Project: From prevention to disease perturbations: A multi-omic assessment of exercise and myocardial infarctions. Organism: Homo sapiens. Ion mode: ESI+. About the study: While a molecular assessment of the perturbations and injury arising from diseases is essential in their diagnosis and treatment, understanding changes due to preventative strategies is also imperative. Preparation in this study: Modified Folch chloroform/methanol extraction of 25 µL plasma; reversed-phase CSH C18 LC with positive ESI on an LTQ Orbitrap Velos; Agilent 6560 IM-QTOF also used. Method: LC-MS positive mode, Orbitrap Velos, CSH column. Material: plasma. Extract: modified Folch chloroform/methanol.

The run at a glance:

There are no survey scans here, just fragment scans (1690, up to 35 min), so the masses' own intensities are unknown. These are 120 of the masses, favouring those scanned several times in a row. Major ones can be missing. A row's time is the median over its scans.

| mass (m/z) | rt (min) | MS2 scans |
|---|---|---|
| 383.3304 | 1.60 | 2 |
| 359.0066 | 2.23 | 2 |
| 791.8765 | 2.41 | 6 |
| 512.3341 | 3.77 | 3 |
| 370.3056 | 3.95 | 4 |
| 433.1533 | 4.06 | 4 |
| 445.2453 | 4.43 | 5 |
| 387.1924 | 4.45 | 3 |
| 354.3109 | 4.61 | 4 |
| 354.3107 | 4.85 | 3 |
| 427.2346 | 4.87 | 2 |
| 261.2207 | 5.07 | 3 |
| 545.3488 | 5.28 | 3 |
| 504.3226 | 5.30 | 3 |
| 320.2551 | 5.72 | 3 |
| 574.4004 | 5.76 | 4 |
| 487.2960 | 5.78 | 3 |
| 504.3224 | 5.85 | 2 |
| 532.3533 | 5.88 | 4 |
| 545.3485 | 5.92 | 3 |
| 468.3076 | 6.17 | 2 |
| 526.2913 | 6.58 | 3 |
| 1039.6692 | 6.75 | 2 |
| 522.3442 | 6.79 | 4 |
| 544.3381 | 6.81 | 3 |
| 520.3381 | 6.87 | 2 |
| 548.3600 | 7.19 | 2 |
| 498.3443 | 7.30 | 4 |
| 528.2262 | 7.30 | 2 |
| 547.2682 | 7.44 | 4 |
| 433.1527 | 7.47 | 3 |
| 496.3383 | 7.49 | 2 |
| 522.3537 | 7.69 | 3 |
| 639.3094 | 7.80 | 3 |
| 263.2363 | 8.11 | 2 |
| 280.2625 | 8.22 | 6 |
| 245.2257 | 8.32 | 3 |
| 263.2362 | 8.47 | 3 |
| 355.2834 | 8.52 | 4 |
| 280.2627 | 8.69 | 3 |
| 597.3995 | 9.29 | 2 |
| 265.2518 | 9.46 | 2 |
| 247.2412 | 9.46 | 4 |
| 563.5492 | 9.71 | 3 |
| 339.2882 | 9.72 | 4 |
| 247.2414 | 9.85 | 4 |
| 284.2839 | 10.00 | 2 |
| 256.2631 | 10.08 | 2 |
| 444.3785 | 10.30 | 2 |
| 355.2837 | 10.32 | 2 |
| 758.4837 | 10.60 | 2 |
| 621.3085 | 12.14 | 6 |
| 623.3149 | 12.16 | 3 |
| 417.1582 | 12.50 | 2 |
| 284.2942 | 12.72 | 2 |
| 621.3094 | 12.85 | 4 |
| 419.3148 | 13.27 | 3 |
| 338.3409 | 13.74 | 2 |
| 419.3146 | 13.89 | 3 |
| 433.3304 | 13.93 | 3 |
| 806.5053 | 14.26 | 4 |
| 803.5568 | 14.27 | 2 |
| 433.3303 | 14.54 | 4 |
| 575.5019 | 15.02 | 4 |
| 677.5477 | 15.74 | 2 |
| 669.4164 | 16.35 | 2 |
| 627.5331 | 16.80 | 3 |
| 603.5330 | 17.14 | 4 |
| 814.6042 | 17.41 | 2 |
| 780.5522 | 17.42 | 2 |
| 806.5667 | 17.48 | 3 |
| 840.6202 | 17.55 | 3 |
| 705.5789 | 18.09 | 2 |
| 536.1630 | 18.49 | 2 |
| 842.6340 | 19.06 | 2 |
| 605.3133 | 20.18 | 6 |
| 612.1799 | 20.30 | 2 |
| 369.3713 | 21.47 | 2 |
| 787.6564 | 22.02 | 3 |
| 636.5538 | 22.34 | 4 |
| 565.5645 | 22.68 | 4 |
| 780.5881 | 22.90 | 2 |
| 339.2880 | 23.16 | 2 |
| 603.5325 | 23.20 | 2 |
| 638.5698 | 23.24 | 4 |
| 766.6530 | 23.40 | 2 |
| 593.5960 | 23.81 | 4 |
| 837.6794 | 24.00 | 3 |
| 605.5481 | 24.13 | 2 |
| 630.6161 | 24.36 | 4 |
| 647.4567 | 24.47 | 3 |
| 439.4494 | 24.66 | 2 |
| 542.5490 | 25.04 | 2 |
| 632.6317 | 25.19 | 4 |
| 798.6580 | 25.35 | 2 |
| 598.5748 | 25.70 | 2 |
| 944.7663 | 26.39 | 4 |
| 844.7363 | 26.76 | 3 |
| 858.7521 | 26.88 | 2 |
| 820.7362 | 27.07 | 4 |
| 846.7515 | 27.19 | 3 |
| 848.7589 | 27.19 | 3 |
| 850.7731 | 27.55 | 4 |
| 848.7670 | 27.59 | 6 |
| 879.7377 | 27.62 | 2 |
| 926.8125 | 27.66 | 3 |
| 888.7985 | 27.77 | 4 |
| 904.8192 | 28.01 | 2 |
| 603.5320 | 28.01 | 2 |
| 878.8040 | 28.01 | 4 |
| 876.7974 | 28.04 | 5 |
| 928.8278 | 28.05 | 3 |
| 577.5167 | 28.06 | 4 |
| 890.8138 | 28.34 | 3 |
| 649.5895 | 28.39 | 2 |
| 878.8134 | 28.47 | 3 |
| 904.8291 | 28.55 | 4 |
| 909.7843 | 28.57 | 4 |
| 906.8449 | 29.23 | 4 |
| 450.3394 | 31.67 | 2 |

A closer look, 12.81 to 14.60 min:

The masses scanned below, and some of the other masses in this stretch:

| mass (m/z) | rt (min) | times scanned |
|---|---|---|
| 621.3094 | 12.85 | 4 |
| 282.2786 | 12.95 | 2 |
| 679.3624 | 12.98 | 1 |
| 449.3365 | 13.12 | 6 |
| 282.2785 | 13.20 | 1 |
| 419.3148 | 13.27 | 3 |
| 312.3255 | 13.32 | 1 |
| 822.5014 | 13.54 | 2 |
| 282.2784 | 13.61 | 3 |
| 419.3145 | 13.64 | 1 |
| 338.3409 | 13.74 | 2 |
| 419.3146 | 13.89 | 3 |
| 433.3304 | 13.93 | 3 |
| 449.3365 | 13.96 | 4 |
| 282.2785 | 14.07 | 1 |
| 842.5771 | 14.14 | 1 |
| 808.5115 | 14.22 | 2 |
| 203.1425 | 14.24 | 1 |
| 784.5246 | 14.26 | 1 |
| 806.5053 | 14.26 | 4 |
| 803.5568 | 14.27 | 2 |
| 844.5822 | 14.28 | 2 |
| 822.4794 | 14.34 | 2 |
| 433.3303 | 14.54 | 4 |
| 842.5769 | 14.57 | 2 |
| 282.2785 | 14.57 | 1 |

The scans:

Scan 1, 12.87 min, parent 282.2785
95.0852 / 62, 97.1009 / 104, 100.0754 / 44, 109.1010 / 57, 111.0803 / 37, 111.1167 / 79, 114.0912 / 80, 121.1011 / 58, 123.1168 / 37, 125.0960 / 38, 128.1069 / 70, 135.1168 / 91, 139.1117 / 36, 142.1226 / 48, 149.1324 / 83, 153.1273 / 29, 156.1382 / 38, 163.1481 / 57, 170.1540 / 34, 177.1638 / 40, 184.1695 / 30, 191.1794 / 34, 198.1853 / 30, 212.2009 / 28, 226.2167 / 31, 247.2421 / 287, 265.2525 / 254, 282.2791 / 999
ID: C18H35NO, seen as [M+H]+: FA 18:1 amide.
Peaks: 282.2791 precursor | 265.2525 C18H33O+ (loss of NH3) | 247.2421 C18H31+ (loss of H2O + NH3) | 226.2167 C14H28NO+ (loss of C4H8) | 212.2009 C13H26NO+ (loss of C5H10) | 198.1853 C12H24NO+ (loss of C6H12) | 184.1695 C11H22NO+ (loss of C7H14) | 170.1540 C10H20NO+ (loss of C8H16) | 156.1382 C9H18NO+ (loss of C9H18) | 153.1273 C10H17O+ (loss of C8H19N) | 149.1324 C11H17+ | 142.1226 C8H16NO+ (loss of C10H20) | 139.1117 C9H15O+ (loss of C9H21N) | 135.1168 C10H15+ | 128.1069 C7H14NO+ (loss of C11H22) | 125.0960 C8H13O+ (loss of C10H23N) | 123.1168 C9H15+ (loss of C9H21NO) | 121.1011 C9H13+ | 114.0912 C6H12NO+ (loss of C12H24) | 111.1167 C8H15+ (loss of C10H21NO) | 111.0803 C7H11O+ (loss of C11H25N) | 109.1010 C8H13+ (loss of C10H23NO) | 100.0754 C5H10NO+ (loss of C13H26) | 97.1009 C7H13+ (loss of C11H23NO) | 95.0852 C7H11+ (loss of C11H25NO)

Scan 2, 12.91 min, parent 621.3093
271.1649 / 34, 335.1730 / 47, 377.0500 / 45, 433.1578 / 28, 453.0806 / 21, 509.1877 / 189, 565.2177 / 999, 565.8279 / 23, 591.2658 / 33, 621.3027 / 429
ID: Tentative composition C33H51O7P2+. A better scan would help confirm this. Much of the strong signal is not assigned to this ion.

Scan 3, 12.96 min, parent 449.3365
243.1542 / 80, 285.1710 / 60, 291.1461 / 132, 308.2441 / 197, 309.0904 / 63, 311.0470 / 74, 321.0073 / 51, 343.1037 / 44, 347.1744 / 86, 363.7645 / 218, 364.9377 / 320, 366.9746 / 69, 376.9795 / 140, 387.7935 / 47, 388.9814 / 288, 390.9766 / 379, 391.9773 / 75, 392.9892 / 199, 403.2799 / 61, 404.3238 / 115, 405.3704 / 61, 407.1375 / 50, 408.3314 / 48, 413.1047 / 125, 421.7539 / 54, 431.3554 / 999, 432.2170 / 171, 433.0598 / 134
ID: Tentative composition C26H45N2O4+. A better scan would help confirm this. Much of the strong signal is not assigned to this ion.

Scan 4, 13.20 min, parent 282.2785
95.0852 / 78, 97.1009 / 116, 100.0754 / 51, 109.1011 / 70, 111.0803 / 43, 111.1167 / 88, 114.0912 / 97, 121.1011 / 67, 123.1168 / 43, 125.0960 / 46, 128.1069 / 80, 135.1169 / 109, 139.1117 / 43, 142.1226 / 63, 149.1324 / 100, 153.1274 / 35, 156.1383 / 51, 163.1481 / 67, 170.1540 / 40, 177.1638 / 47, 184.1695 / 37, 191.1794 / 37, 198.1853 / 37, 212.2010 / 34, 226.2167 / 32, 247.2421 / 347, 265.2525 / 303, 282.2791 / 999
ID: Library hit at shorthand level: FA 18:1 amide | C18H35NO | [M+H]+.
Peaks: 282.2791 precursor | 265.2525 C18H33O+ (loss of NH3) | 247.2421 C18H31+ (loss of H2O + NH3) | 226.2167 C14H28NO+ (loss of C4H8) | 212.2010 C13H26NO+ (loss of C5H10) | 198.1853 C12H24NO+ (loss of C6H12) | 184.1695 C11H22NO+ (loss of C7H14) | 170.1540 C10H20NO+ (loss of C8H16) | 156.1383 C9H18NO+ (loss of C9H18) | 153.1274 C10H17O+ (loss of C8H19N) | 149.1324 C11H17+ | 142.1226 C8H16NO+ (loss of C10H20) | 139.1117 C9H15O+ (loss of C9H21N) | 135.1169 C10H15+ | 128.1069 C7H14NO+ (loss of C11H22) | 125.0960 C8H13O+ (loss of C10H23N) | 123.1168 C9H15+ (loss of C9H21NO) | 121.1011 C9H13+ | 114.0912 C6H12NO+ (loss of C12H24) | 111.1167 C8H15+ (loss of C10H21NO) | 111.0803 C7H11O+ (loss of C11H25N) | 109.1011 C8H13+ (loss of C10H23NO) | 100.0754 C5H10NO+ (loss of C13H26) | 97.1009 C7H13+ (loss of C11H23NO) | 95.0852 C7H11+ (loss of C11H25NO)

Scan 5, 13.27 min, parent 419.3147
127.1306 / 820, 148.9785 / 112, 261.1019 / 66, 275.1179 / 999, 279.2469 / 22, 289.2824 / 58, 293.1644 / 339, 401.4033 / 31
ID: Tentative composition C26H43O4+. A better scan would help confirm this. Much of the strong signal is not assigned to this ion.

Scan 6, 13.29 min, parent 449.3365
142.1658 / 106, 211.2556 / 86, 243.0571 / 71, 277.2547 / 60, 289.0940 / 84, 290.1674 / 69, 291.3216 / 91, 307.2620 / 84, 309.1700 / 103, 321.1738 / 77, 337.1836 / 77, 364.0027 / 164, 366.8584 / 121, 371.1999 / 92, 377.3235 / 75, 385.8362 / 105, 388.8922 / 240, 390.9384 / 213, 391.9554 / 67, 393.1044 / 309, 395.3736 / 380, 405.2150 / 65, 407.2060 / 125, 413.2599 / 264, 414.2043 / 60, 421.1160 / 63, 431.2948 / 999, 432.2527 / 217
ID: Tentative composition C26H45N2O4+. A better scan would help confirm this. Much of the strong signal is not assigned to this ion.

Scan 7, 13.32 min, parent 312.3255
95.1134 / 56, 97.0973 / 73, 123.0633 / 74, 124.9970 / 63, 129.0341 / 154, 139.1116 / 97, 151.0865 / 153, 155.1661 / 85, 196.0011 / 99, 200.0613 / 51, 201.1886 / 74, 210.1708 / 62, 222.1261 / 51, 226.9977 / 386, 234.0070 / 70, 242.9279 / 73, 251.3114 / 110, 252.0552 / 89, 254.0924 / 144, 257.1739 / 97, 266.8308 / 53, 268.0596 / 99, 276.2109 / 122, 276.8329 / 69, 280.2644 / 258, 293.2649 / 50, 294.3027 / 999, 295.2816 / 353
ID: Unassigned.

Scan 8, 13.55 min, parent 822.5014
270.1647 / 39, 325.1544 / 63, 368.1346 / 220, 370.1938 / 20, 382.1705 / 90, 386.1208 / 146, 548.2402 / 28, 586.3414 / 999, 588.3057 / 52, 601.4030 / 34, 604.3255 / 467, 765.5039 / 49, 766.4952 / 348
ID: Ion C48H69N3NaO7+, likely [M+Na]+ of C48H69N3O7; structure open. A better scan would help confirm this.
Peaks: 386.1208 C18H21NNaO7+ | 368.1346 C18H21N2NaO5+• | 325.1544 C19H21N2O3+
Possible structures for C48H69N3O7 [M+Na]+ (probability): CC(C)(C)c1cc(Cn2c(=O)n(Cc3cc(C(C)(C)C)c(O)c(C(C)(C)C)c3)c(=O)n(Cc3cc(C(C)(C)C)c(O)c(C(C)(C)CO)c3)c2=O)cc(C(C)(C)C)c1O (in silico) 5% | CC(C)(C)c1cc(Cn2c(=O)n(Cc3cc(C(C)(C)C)c(O)c(C(C)(C)C)c3)c(=O)n(C(O)c3cc(C(C)(C)C)c(O)c(C(C)(C)C)c3)c2=O)cc(C(C)(C)C)c1O (in silico) 3% | CC(C)(C)c1cc(Cn2c(=O)n(Cc3cc(C(C)(C)C)c(O)c(C(C)(C)C)c3)c(=O)n(Cc3cc(C(C)(C)C)c(O)c(C(C)(C)C)c3O)c2=O)cc(C(C)(C)C)c1O (in silico) 3% | not listed 89%

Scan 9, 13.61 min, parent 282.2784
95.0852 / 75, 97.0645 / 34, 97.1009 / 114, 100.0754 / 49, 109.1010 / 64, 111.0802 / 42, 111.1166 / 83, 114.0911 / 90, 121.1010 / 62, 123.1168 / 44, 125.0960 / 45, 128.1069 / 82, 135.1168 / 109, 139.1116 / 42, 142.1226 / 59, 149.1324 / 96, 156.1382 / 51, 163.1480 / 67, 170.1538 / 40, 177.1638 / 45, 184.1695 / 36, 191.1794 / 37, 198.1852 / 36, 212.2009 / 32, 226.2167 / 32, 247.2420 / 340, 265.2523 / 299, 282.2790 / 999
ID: Lipid FA 18:1 amide (C18H35NO, [M+H]+), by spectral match.
Peaks: 282.2790 precursor | 265.2523 C18H33O+ (loss of NH3) | 247.2420 C18H31+ (loss of H2O + NH3) | 226.2167 C14H28NO+ (loss of C4H8) | 212.2009 C13H26NO+ (loss of C5H10) | 198.1852 C12H24NO+ (loss of C6H12) | 184.1695 C11H22NO+ (loss of C7H14) | 170.1538 C10H20NO+ (loss of C8H16) | 156.1382 C9H18NO+ (loss of C9H18) | 149.1324 C11H17+ | 142.1226 C8H16NO+ (loss of C10H20) | 139.1116 C9H15O+ (loss of C9H21N) | 135.1168 C10H15+ | 128.1069 C7H14NO+ (loss of C11H22) | 125.0960 C8H13O+ (loss of C10H23N) | 123.1168 C9H15+ (loss of C9H21NO) | 121.1010 C9H13+ | 114.0911 C6H12NO+ (loss of C12H24) | 111.1166 C8H15+ (loss of C10H21NO) | 111.0802 C7H11O+ (loss of C11H25N) | 109.1010 C8H13+ (loss of C10H23NO) | 100.0754 C5H10NO+ (loss of C13H26) | 97.1009 C7H13+ (loss of C11H23NO) | 97.0645 C6H9O+ (loss of C12H27N) | 95.0852 C7H11+ (loss of C11H25NO)

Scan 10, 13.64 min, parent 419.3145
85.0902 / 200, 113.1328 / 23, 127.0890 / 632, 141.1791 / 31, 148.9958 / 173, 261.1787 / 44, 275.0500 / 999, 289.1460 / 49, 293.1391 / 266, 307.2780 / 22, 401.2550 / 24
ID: Ion formula C26H43O4+; adduct and structure open. A better scan would help confirm this. Much of the strong signal is not assigned to this ion.

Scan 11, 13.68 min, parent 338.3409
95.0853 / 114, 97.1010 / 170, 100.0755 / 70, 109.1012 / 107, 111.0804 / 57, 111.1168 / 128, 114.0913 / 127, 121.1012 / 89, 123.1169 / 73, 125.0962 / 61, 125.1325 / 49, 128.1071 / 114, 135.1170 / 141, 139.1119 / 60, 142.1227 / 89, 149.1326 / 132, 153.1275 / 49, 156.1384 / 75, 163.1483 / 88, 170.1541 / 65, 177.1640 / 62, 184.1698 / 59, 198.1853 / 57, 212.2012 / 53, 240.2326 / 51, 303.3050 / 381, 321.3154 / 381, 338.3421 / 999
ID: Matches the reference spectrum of FA 22:1 amide: C22H43NO, ion [M+H]+.
Peaks: 338.3421 precursor | 321.3154 C22H41O+ (loss of NH3) | 303.3050 C22H39+ (loss of H2O + NH3) | 240.2326 C15H30NO+ (loss of C7H14) | 212.2012 C13H26NO+ (loss of C9H18) | 198.1853 C12H24NO+ (loss of C10H20) | 184.1698 C11H22NO+ (loss of C11H22) | 177.1640 C13H21+ | 170.1541 C10H20NO+ (loss of C12H24) | 163.1483 C12H19+ | 156.1384 C9H18NO+ (loss of C13H26) | 153.1275 C10H17O+ (loss of C12H27N) | 149.1326 C11H17+ | 142.1227 C8H16NO+ (loss of C14H28) | 139.1119 C9H15O+ (loss of C13H29N) | 135.1170 C10H15+ | 128.1071 C7H14NO+ | 125.1325 C9H17+ | 123.1169 C9H15+ | 121.1012 C9H13+ | 114.0913 C6H12NO+ | 111.1168 C8H15+ | 109.1012 C8H13+ | 97.1010 C7H13+

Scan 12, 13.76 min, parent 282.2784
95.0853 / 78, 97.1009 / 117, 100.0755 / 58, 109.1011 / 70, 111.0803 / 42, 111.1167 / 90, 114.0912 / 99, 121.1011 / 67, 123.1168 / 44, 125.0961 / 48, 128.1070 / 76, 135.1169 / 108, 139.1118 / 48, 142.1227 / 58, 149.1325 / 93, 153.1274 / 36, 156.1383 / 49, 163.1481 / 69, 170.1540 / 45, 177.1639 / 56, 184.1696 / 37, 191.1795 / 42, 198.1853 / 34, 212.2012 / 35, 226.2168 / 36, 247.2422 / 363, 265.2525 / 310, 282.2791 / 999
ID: [M+H]+ of FA 18:1 amide, C18H35NO; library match, given at the level the spectrum supports.
Peaks: 282.2791 precursor | 265.2525 C18H33O+ (loss of NH3) | 247.2422 C18H31+ (loss of H2O + NH3) | 226.2168 C14H28NO+ (loss of C4H8) | 212.2012 C13H26NO+ (loss of C5H10) | 198.1853 C12H24NO+ (loss of C6H12) | 184.1696 C11H22NO+ (loss of C7H14) | 170.1540 C10H20NO+ (loss of C8H16) | 156.1383 C9H18NO+ (loss of C9H18) | 153.1274 C10H17O+ (loss of C8H19N) | 149.1325 C11H17+ | 142.1227 C8H16NO+ (loss of C10H20) | 139.1118 C9H15O+ (loss of C9H21N) | 135.1169 C10H15+ | 128.1070 C7H14NO+ (loss of C11H22) | 125.0961 C8H13O+ (loss of C10H23N) | 123.1168 C9H15+ (loss of C9H21NO) | 121.1011 C9H13+ | 114.0912 C6H12NO+ (loss of C12H24) | 111.1167 C8H15+ (loss of C10H21NO) | 111.0803 C7H11O+ (loss of C11H25N) | 109.1011 C8H13+ (loss of C10H23NO) | 100.0755 C5H10NO+ (loss of C13H26) | 97.1009 C7H13+ (loss of C11H23NO) | 95.0853 C7H11+ (loss of C11H25NO)

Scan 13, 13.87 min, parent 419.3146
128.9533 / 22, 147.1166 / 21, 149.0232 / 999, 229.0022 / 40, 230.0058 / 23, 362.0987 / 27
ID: Ion C26H43O4+, likely [M+H]+ of C26H42O4; structure open.
Peaks: 149.0232 C8H5O3+
Possible structures for C26H42O4 [M+H]+ (probability): Diisononyl phthalate, CC(C)CCCCCCOC(=O)c1ccccc1C(=O)OCCCCCCC(C)C 29% | CCCCC(C)COC(=O)c1ccccc1C(=O)OCCC(C)CC(C)CCCC 8% | Dinonyl phthalate, CCCCCCCCCOC(=O)c1ccccc1C(=O)OCCCCCCCCC 5% | Octyl decyl phthalate, CCCCCCCCCCOC(=O)c1ccccc1C(=O)OCCCCCCCC 5% | not listed 53%

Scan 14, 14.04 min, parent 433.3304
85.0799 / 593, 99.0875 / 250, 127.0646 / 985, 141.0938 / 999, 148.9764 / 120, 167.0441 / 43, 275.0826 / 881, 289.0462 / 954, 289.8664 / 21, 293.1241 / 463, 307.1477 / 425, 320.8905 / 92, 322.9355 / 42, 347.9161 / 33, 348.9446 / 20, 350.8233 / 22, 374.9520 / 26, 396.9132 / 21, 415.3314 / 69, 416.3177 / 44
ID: Tentative composition C27H45O4+. A better scan would help confirm this. Much of the strong signal is not assigned to this ion.

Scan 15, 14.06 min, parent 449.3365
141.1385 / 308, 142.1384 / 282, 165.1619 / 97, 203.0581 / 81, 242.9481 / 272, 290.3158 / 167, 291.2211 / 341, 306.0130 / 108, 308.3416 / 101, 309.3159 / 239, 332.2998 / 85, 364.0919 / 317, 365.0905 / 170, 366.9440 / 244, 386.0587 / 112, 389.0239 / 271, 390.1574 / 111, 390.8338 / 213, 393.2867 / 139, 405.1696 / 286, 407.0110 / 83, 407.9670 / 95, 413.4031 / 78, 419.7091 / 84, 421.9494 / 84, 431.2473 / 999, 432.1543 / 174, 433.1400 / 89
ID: Tentative composition C26H45N2O4+. A better scan would help confirm this. Much of the strong signal is not assigned to this ion.

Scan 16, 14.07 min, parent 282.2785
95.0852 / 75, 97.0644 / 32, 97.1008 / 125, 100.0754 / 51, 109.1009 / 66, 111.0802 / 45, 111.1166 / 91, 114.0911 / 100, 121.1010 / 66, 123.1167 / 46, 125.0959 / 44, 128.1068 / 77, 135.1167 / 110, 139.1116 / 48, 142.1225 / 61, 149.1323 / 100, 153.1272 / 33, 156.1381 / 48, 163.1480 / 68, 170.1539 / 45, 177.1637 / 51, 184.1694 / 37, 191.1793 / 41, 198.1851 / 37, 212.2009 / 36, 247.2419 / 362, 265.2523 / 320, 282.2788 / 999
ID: FA 18:1 amide, C18H35NO, [M+H]+ (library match).
Peaks: 282.2788 precursor | 265.2523 C18H33O+ (loss of NH3) | 247.2419 C18H31+ (loss of H2O + NH3) | 212.2009 C13H26NO+ (loss of C5H10) | 198.1851 C12H24NO+ (loss of C6H12) | 184.1694 C11H22NO+ (loss of C7H14) | 170.1539 C10H20NO+ (loss of C8H16) | 156.1381 C9H18NO+ (loss of C9H18) | 153.1272 C10H17O+ (loss of C8H19N) | 149.1323 C11H17+ | 142.1225 C8H16NO+ (loss of C10H20) | 139.1116 C9H15O+ (loss of C9H21N) | 135.1167 C10H15+ | 128.1068 C7H14NO+ (loss of C11H22) | 125.0959 C8H13O+ (loss of C10H23N) | 123.1167 C9H15+ (loss of C9H21NO) | 121.1010 C9H13+ | 114.0911 C6H12NO+ (loss of C12H24) | 111.1166 C8H15+ (loss of C10H21NO) | 111.0802 C7H11O+ (loss of C11H25N) | 109.1009 C8H13+ (loss of C10H23NO) | 100.0754 C5H10NO+ (loss of C13H26) | 97.1008 C7H13+ (loss of C11H23NO) | 97.0644 C6H9O+ (loss of C12H27N) | 95.0852 C7H11+ (loss of C11H25NO)

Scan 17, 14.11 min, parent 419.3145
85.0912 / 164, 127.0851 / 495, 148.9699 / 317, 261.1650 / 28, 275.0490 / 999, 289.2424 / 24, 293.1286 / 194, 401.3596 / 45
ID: Tentative composition C26H43O4+. A better scan would help confirm this. Much of the strong signal is not assigned to this ion.

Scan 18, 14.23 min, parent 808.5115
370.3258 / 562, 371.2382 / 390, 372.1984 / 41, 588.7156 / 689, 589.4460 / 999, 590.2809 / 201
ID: Tentative composition C48H69N3NaO6+. The selected precursor is its M+2 isotope peak.

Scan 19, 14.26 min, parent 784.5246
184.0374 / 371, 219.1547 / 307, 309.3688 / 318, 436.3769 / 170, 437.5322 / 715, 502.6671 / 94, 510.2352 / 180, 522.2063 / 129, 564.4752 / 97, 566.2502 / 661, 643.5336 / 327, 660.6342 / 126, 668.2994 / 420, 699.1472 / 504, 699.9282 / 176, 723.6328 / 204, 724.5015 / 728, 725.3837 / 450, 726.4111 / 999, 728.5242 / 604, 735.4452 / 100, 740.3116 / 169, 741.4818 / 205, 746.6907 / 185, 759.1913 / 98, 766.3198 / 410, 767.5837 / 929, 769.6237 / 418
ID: Tentative composition C48H70N3O6+. Another ion of the same compound would help confirm this. Much of the strong signal is not assigned to this ion.

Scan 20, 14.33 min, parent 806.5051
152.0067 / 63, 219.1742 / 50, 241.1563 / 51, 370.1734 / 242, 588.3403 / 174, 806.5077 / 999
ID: [M+Na]+ of C48H69N3O6; a weak lead is CC(C)Cc1cc(Cn2c(=O)n(Cc3cc(CC(C)C)c(O)c(C(C)(C)C)c3)c(=O)n(Cc3cc(CC(C)C)c(O)c(C(C)(C)C)c3)c2=O)cc(C(C)(C)C)c1O or something close to it.
Peaks: 806.5077 precursor | 370.1734 C18H25N3NaO4+ | 241.1563 C15H22NaO+ | 219.1742 C15H23O+ | 152.0067 C3H3N3NaO3+

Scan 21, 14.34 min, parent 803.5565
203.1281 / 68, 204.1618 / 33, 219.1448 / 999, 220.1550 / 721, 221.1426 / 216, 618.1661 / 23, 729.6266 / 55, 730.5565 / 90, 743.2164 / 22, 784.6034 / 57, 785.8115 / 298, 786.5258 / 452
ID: [M+NH4]+ of C48H69N3O6; a weak lead is Irganox 3114, CC(C)(C)c1cc(Cn2c(=O)n(Cc3cc(C(C)(C)C)c(O)c(C(C)(C)C)c3)c(=O)n(Cc3cc(C(C)(C)C)c(O)c(C(C)(C)C)c3)c2=O)cc(C(C)(C)C)c1O or something close to it. The selected precursor is its M+2 isotope peak.

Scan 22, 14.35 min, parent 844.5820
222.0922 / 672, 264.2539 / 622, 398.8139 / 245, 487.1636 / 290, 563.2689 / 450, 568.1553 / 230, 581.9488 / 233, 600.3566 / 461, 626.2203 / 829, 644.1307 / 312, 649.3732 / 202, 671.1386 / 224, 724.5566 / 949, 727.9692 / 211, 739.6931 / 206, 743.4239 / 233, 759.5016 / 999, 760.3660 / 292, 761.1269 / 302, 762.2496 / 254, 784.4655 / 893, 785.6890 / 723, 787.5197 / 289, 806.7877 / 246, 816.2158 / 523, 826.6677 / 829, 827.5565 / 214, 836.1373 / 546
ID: Tentative composition C49H83NO8P+. A better scan would help confirm this. Much of the strong signal is not assigned to this ion.

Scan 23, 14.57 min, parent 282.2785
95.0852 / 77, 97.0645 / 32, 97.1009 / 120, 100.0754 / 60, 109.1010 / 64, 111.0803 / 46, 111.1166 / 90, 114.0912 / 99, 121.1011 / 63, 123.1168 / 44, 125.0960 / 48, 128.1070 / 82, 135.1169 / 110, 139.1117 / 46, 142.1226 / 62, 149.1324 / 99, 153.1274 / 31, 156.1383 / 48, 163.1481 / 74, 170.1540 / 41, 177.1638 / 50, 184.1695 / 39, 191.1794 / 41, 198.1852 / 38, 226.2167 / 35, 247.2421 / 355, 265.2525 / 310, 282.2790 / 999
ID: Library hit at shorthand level: FA 18:1 amide | C18H35NO | [M+H]+.
Peaks: 282.2790 precursor | 265.2525 C18H33O+ (loss of NH3) | 247.2421 C18H31+ (loss of H2O + NH3) | 226.2167 C14H28NO+ (loss of C4H8) | 198.1852 C12H24NO+ (loss of C6H12) | 184.1695 C11H22NO+ (loss of C7H14) | 170.1540 C10H20NO+ (loss of C8H16) | 156.1383 C9H18NO+ (loss of C9H18) | 153.1274 C10H17O+ (loss of C8H19N) | 149.1324 C11H17+ | 142.1226 C8H16NO+ (loss of C10H20) | 139.1117 C9H15O+ (loss of C9H21N) | 135.1169 C10H15+ | 128.1070 C7H14NO+ (loss of C11H22) | 125.0960 C8H13O+ (loss of C10H23N) | 123.1168 C9H15+ (loss of C9H21NO) | 121.1011 C9H13+ | 114.0912 C6H12NO+ (loss of C12H24) | 111.1166 C8H15+ (loss of C10H21NO) | 111.0803 C7H11O+ (loss of C11H25N) | 109.1010 C8H13+ (loss of C10H23NO) | 100.0754 C5H10NO+ (loss of C13H26) | 97.1009 C7H13+ (loss of C11H23NO) | 97.0645 C6H9O+ (loss of C12H27N) | 95.0852 C7H11+ (loss of C11H25NO)

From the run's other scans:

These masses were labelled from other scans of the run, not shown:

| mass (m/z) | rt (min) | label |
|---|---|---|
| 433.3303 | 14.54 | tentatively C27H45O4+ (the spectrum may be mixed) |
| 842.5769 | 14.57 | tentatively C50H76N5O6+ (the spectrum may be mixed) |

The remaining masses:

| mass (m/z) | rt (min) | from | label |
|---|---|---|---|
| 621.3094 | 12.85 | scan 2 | tentatively C33H51O7P2+ (the spectrum may be mixed) |
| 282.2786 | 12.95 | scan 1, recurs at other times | putatively FA 18:1 amide, C18H35NO [M+H]+, usually a lab contaminant (perhaps background, or a peak's tail) |
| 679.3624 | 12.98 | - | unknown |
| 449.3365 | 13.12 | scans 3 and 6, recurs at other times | tentatively C26H45N2O4+ (the spectrum may be mixed) (perhaps background, or a peak's tail) |
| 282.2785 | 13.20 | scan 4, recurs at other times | putatively FA 18:1 amide, C18H35NO [M+H]+, usually a lab contaminant (perhaps background, or a peak's tail) |
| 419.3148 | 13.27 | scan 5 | tentatively C26H43O4+ (the spectrum may be mixed) |
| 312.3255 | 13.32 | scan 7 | unknown |
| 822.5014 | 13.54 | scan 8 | probably C48H69N3O7 [M+Na]+ |
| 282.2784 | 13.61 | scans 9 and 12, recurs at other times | putatively FA 18:1 amide, C18H35NO [M+H]+, usually a lab contaminant (perhaps background, or a peak's tail) |
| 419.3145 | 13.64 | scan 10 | probably C26H43O4+ (the spectrum may be mixed) |
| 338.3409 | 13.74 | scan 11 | putatively FA 22:1 amide, C22H43NO [M+H]+, usually a lab contaminant |
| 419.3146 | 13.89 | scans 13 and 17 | probably C26H42O4 [M+H]+ |
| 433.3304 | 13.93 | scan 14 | tentatively C27H45O4+ (the spectrum may be mixed) |
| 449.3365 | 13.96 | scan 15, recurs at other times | tentatively C26H45N2O4+ (the spectrum may be mixed) (perhaps background, or a peak's tail) |
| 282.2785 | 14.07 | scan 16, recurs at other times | putatively FA 18:1 amide, C18H35NO [M+H]+, usually a lab contaminant (perhaps background, or a peak's tail) |
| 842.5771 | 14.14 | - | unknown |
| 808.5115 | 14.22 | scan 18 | perhaps an isotope peak of C48H69N3NaO6+ |
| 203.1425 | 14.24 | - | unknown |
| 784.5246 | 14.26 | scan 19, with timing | probably [M+H]+ of the molecule that gives 806.5053 (C48H69N3O6), usually a lab contaminant |
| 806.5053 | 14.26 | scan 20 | tentatively CC(C)Cc1cc(Cn2c(=O)n(Cc3cc(CC(C)C)c(O)c(C(C)(C)C)c3)c(=O)n(Cc3cc(CC(C)C)c(O)c(C(C)(C)C)c3)c2=O)cc(C(C)(C)C)c1O or an isomer, C48H69N3O6 [M+Na]+, usually a lab contaminant |
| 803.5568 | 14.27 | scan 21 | perhaps an isotope peak of C48H73N4O6+ |
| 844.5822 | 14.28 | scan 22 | tentatively C49H83NO8P+ (the spectrum may be mixed) |
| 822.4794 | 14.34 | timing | probably [M+K]+ of the molecule that gives 806.5053 (C48H69N3O6), usually a lab contaminant |
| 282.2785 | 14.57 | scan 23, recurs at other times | putatively FA 18:1 amide, C18H35NO [M+H]+, usually a lab contaminant (perhaps background, or a peak's tail) |

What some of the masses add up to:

- At 14.26 min, 3 masses probably come from one molecule, tentatively CC(C)Cc1cc(Cn2c(=O)n(Cc3cc(CC(C)C)c(O)c(C(C)(C)C)c3)c(=O)n(Cc3cc(CC(C)C)c(O)c(C(C)(C)C)c3)c2=O)cc(C(C)(C)C)c1O or an isomer (C48H69N3O6), usually a lab contaminant: 806.5053 [M+Na]+, 784.5246 [M+H]+ and 822.4794 [M+K]+.